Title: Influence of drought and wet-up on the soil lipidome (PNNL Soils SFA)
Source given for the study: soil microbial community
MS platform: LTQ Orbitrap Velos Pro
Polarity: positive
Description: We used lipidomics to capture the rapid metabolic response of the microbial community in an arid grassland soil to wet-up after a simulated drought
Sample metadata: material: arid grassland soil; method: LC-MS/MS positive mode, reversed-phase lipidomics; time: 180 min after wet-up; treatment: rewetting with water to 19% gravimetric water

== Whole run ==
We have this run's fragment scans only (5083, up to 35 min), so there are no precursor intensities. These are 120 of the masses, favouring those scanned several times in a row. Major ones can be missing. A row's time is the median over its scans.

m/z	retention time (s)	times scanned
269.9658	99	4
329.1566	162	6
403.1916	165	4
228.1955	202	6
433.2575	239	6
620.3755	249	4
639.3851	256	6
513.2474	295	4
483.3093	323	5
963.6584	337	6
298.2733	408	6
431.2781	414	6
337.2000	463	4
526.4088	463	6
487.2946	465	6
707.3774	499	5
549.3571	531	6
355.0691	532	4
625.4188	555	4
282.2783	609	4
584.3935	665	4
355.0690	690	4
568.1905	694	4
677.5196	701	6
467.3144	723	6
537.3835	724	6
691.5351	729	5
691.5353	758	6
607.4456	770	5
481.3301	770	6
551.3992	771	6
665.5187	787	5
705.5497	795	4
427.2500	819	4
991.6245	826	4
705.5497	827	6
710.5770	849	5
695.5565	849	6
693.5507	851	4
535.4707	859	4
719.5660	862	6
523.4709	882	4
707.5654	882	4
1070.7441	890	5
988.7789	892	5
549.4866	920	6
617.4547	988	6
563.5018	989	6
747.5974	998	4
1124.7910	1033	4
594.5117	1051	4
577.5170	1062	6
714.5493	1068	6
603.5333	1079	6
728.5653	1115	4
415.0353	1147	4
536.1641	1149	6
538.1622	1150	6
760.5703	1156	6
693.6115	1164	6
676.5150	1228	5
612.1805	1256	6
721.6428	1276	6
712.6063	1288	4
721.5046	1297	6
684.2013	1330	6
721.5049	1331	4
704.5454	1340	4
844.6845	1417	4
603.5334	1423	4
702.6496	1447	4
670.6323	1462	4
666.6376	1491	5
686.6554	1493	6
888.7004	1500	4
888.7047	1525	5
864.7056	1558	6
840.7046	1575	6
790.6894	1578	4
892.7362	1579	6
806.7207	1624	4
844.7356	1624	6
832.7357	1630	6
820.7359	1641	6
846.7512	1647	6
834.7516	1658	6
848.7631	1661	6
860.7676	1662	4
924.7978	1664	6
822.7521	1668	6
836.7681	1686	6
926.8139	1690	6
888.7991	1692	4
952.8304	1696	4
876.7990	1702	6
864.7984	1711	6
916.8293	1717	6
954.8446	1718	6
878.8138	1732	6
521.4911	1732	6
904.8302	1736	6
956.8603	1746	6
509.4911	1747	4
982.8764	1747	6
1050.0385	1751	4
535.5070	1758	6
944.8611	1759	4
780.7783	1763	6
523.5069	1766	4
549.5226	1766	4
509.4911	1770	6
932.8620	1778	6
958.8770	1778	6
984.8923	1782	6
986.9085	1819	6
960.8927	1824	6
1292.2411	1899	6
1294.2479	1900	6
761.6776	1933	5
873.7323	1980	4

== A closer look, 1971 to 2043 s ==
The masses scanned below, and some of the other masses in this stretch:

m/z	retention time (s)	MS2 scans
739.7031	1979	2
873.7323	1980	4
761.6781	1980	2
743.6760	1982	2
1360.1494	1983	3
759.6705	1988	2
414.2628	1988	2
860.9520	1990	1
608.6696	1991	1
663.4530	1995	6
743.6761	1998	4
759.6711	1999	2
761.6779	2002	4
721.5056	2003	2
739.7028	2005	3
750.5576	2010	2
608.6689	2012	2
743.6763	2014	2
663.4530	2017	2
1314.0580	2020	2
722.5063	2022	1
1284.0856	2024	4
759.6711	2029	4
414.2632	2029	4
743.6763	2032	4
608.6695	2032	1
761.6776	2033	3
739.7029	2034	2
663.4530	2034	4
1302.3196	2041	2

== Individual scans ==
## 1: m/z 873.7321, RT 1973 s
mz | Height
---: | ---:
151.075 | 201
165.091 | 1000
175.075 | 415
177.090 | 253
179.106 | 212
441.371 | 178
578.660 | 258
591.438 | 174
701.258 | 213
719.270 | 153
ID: No confident formula. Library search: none.

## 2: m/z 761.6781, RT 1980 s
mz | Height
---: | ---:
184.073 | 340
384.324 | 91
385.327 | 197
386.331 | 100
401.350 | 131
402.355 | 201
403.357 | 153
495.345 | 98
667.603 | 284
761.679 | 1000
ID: No confident formula. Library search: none.

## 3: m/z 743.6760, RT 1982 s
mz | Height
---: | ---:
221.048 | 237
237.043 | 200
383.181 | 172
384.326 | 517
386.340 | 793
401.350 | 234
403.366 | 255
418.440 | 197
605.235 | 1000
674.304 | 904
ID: Tentative composition C49H88N2NaO+. This scan alone may not settle the call.

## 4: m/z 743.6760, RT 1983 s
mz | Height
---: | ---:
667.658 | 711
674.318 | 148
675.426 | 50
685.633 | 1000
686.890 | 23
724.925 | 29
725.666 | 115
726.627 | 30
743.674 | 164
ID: Tentative composition C49H88N2NaO+. This scan alone may not settle the call. Estimated probability 0.84.
Peak assignments: m/z 685.633 C46H82N2Na+ (loss of C3H6O); m/z 725.666 C49H86N2Na+ (loss of H2O); m/z 743.674 C49H88N2NaO+ (precursor)

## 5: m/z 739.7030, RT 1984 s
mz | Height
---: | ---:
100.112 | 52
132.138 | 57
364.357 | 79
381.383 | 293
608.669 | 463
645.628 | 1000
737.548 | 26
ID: Formula candidates: C49H91N2O2+, score 0.76. If C49H91N2O2+: assigned ions: 645.628 C42H81N2O2+, 608.669 C41H86NO+, 381.383 C24H49N2O+, 364.357 C24H46NO+, 132.138 C7H18NO+, 100.112 C6H14N+. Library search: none.

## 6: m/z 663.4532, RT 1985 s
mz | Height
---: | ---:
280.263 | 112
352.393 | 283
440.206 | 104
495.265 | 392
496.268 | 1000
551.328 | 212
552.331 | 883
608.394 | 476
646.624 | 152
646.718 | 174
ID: The ion is C42H64O4P+.

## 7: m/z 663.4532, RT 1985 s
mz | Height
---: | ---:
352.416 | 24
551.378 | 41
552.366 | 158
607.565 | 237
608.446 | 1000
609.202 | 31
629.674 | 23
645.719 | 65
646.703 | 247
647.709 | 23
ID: The ion is C42H64O4P+. This scan alone may not settle the call. Some main peaks are unassigned, so the spectrum may be mixed.

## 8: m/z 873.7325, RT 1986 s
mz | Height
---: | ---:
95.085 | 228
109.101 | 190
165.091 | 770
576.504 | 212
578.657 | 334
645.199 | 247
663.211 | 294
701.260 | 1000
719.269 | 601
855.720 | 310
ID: Precursor loses H2O to 855.720. Small ions: 109.101 C8H13+, 95.085 C7H11+. No confident formula. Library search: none.

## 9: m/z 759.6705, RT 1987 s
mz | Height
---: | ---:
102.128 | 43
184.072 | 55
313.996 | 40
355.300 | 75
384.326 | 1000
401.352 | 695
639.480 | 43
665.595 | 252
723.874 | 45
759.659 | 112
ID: Formula candidates: C44H92N2O5P+, score 0.12; C46H87N4O4+, score 0.09. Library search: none.

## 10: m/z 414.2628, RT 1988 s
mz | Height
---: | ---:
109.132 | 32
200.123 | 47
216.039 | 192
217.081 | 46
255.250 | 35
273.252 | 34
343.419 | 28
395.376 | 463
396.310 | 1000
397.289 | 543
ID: The ion is C25H36NO4+. This scan alone may not settle the call. Some main peaks are unassigned, so the spectrum may be mixed.

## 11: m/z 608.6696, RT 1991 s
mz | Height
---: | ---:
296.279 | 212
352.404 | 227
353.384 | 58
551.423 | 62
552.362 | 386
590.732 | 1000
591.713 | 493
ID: Reads as inorganic or metal-containing ion. Estimated probability 0.80.

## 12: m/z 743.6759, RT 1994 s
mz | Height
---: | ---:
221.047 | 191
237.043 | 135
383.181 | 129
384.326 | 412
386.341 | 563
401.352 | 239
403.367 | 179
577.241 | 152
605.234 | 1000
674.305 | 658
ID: The ion is C49H88N2NaO+. This scan alone may not settle the call.

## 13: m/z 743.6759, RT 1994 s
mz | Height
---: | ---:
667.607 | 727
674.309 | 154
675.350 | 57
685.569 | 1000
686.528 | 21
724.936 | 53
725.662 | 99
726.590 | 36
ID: The ion is C49H88N2NaO+. This scan alone may not settle the call. Some main peaks are unassigned, so the spectrum may be mixed.

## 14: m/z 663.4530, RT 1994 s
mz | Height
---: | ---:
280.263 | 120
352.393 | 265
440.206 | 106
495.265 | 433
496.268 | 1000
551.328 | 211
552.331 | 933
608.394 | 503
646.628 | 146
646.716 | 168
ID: The ion is C42H64O4P+.

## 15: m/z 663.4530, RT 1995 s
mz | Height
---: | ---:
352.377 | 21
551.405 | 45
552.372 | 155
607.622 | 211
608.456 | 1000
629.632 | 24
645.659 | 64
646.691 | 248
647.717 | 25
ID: The ion is C42H64O4P+. This scan alone may not settle the call. Some main peaks are unassigned, so the spectrum may be mixed.

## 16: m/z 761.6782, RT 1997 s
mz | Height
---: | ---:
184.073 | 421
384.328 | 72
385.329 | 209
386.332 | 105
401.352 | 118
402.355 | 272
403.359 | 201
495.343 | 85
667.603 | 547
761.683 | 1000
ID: No confident formula. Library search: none.

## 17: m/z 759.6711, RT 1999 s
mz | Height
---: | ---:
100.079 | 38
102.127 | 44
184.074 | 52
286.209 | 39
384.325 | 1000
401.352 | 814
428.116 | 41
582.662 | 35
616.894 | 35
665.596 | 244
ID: Formula candidates: C44H92N2O5P+, score 0.23. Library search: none.

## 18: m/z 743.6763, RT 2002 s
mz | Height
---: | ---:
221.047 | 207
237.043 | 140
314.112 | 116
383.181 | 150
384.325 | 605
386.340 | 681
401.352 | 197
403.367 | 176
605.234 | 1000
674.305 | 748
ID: Tentative composition C49H88N2NaO+. This scan alone may not settle the call.

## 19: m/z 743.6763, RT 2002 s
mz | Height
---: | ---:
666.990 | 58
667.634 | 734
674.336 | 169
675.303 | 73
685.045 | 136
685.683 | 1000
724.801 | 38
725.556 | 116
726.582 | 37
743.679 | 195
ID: Tentative composition C49H88N2NaO+. This scan alone may not settle the call. Some main peaks are unassigned, so the spectrum may be mixed.

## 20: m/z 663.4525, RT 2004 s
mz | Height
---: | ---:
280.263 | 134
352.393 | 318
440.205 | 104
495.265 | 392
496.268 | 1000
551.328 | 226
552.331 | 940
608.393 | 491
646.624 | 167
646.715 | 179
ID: The ion is C42H64O4P+. Some main peaks are unassigned, so the spectrum may be mixed.

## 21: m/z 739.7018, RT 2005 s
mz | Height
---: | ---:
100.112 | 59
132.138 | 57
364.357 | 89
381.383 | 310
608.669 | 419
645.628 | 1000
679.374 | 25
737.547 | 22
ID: Small ions: 132.138 C7H18NO+, 100.112 C6H14N+. Formula candidates: C49H91N2O2+, score 0.43; C44H91N4O4+, score 0.11. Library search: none.

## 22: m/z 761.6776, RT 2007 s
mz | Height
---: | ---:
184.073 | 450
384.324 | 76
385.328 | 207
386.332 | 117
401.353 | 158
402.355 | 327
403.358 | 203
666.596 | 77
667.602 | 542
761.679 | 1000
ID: No confident formula. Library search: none.

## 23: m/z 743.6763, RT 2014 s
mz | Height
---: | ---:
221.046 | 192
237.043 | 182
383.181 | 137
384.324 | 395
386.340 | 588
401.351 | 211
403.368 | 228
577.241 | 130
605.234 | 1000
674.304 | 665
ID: Tentative composition C49H88N2NaO+. This scan alone may not settle the call.

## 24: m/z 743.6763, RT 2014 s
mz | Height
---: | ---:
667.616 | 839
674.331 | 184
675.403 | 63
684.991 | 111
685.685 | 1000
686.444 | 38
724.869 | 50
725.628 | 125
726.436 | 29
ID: Tentative composition C49H88N2NaO+. This scan alone may not settle the call. Some main peaks are unassigned, so the spectrum may be mixed.

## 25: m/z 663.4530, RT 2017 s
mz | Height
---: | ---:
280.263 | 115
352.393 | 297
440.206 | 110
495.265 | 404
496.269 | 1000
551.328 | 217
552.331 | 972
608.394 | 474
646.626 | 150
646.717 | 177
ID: The ion is C42H64O4P+.

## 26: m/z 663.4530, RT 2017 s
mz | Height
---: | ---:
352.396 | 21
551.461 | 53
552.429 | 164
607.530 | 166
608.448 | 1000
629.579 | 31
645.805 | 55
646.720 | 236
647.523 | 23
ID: The ion is C42H64O4P+. This scan alone may not settle the call. Some main peaks are unassigned, so the spectrum may be mixed.

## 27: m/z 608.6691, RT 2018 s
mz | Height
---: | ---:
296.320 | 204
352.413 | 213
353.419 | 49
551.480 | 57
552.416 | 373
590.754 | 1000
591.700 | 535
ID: Reads as inorganic or metal-containing ion. This scan alone may not settle the call. Estimated probability 0.78.

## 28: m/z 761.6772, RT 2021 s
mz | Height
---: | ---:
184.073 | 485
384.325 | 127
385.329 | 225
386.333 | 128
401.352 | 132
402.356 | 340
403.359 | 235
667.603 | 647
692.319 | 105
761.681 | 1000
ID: No confident formula. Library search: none.

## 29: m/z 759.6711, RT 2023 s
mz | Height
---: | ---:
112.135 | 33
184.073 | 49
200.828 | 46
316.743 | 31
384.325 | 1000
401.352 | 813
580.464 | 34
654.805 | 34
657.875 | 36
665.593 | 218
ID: Formula candidates: C44H92N2O5P+, score 0.21. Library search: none.

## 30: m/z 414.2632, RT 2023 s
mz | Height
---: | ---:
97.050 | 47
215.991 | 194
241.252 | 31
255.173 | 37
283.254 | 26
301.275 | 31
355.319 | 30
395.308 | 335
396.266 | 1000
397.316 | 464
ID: The ion is C25H36NO4+. This scan alone may not settle the call. Some main peaks are unassigned, so the spectrum may be mixed.

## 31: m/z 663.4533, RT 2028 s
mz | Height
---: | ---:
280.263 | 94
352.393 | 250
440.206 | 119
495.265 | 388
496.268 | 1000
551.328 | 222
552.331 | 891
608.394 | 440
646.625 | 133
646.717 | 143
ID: The ion is C42H64O4P+.

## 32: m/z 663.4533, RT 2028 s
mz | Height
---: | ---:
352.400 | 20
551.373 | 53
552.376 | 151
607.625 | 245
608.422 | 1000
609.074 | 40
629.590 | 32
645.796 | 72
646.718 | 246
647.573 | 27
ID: The ion is C42H64O4P+. This scan alone may not settle the call.

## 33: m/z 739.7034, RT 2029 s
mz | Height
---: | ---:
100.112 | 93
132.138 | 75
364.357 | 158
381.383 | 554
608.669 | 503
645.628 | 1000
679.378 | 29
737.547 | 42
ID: Formula candidates: C49H91N2O2+, score 0.71. If C49H91N2O2+: assigned product ions: 645.628 C42H81N2O2+, 608.669 C41H86NO+, 381.383 C24H49N2O+, 364.357 C24H46NO+, 132.138 C7H18NO+, 100.112 C6H14N+. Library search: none.

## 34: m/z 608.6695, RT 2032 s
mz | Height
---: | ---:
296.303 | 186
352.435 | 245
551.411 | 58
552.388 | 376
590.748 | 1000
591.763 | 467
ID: Reads as inorganic or metal-containing ion. This scan alone may not settle the call. Estimated probability 0.78.

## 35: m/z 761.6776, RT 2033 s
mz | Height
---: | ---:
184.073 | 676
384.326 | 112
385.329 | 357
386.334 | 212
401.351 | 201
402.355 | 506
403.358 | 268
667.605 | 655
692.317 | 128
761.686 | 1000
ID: No confident formula. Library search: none.

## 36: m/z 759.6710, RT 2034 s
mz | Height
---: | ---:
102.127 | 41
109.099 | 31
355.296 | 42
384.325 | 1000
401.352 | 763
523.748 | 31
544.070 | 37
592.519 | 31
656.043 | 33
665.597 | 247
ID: Formula candidates: C44H92N2O5P+, score 0.15. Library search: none.

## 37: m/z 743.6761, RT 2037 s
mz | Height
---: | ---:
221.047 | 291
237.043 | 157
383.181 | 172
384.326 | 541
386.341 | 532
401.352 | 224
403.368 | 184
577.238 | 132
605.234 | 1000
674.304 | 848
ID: No confident formula. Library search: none.

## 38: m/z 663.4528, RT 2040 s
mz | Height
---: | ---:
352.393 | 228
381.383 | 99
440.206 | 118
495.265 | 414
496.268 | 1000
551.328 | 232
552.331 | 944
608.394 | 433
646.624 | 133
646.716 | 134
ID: The ion is C42H64O4P+.

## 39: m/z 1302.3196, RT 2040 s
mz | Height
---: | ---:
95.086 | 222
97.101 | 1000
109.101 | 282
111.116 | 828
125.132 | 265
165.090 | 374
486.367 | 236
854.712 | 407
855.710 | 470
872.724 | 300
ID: Small ions: 125.132 C9H17+, 111.116 C8H15+, 109.101 C8H13+, 97.101 C7H13+, 95.086 C7H11+. No confident formula. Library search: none.

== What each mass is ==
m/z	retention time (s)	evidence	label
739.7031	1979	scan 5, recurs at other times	unassigned (perhaps background, or a peak's tail)
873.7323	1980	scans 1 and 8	unassigned
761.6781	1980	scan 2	unassigned
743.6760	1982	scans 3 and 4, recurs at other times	tentatively C49H88N2NaO+ (perhaps background, or a peak's tail)
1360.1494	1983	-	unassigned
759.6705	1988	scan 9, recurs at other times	unassigned (perhaps background, or a peak's tail)
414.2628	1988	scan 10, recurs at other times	probably C25H36NO4+ (the spectrum may be mixed) (perhaps background, or a peak's tail)
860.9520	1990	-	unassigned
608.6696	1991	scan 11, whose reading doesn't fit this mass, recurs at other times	unassigned (perhaps background, or a peak's tail)
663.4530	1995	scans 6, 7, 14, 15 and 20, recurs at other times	probably C42H64O4P+ (perhaps background, or a peak's tail)
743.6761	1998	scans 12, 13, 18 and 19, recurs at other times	probably C49H88N2NaO+ (perhaps background, or a peak's tail)
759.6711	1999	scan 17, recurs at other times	unassigned (perhaps background, or a peak's tail)
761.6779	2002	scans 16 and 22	unassigned
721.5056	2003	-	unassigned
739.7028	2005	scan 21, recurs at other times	unassigned (perhaps background, or a peak's tail)
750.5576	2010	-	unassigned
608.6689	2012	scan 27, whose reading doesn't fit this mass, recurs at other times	unassigned (perhaps background, or a peak's tail)
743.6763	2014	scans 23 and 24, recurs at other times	tentatively C49H88N2NaO+ (perhaps background, or a peak's tail)
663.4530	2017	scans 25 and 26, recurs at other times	probably C42H64O4P+ (perhaps background, or a peak's tail)
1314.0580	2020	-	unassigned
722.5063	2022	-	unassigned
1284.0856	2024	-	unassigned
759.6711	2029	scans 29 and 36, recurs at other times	unassigned (perhaps background, or a peak's tail)
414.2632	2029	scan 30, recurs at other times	probably C25H36NO4+ (the spectrum may be mixed) (perhaps background, or a peak's tail)
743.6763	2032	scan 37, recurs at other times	unassigned (perhaps background, or a peak's tail)
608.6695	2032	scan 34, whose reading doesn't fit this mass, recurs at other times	unassigned (perhaps background, or a peak's tail)
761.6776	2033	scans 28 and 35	unassigned
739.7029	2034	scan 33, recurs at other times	unassigned (perhaps background, or a peak's tail)
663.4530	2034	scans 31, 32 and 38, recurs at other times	probably C42H64O4P+ (perhaps background, or a peak's tail)
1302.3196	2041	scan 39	unassigned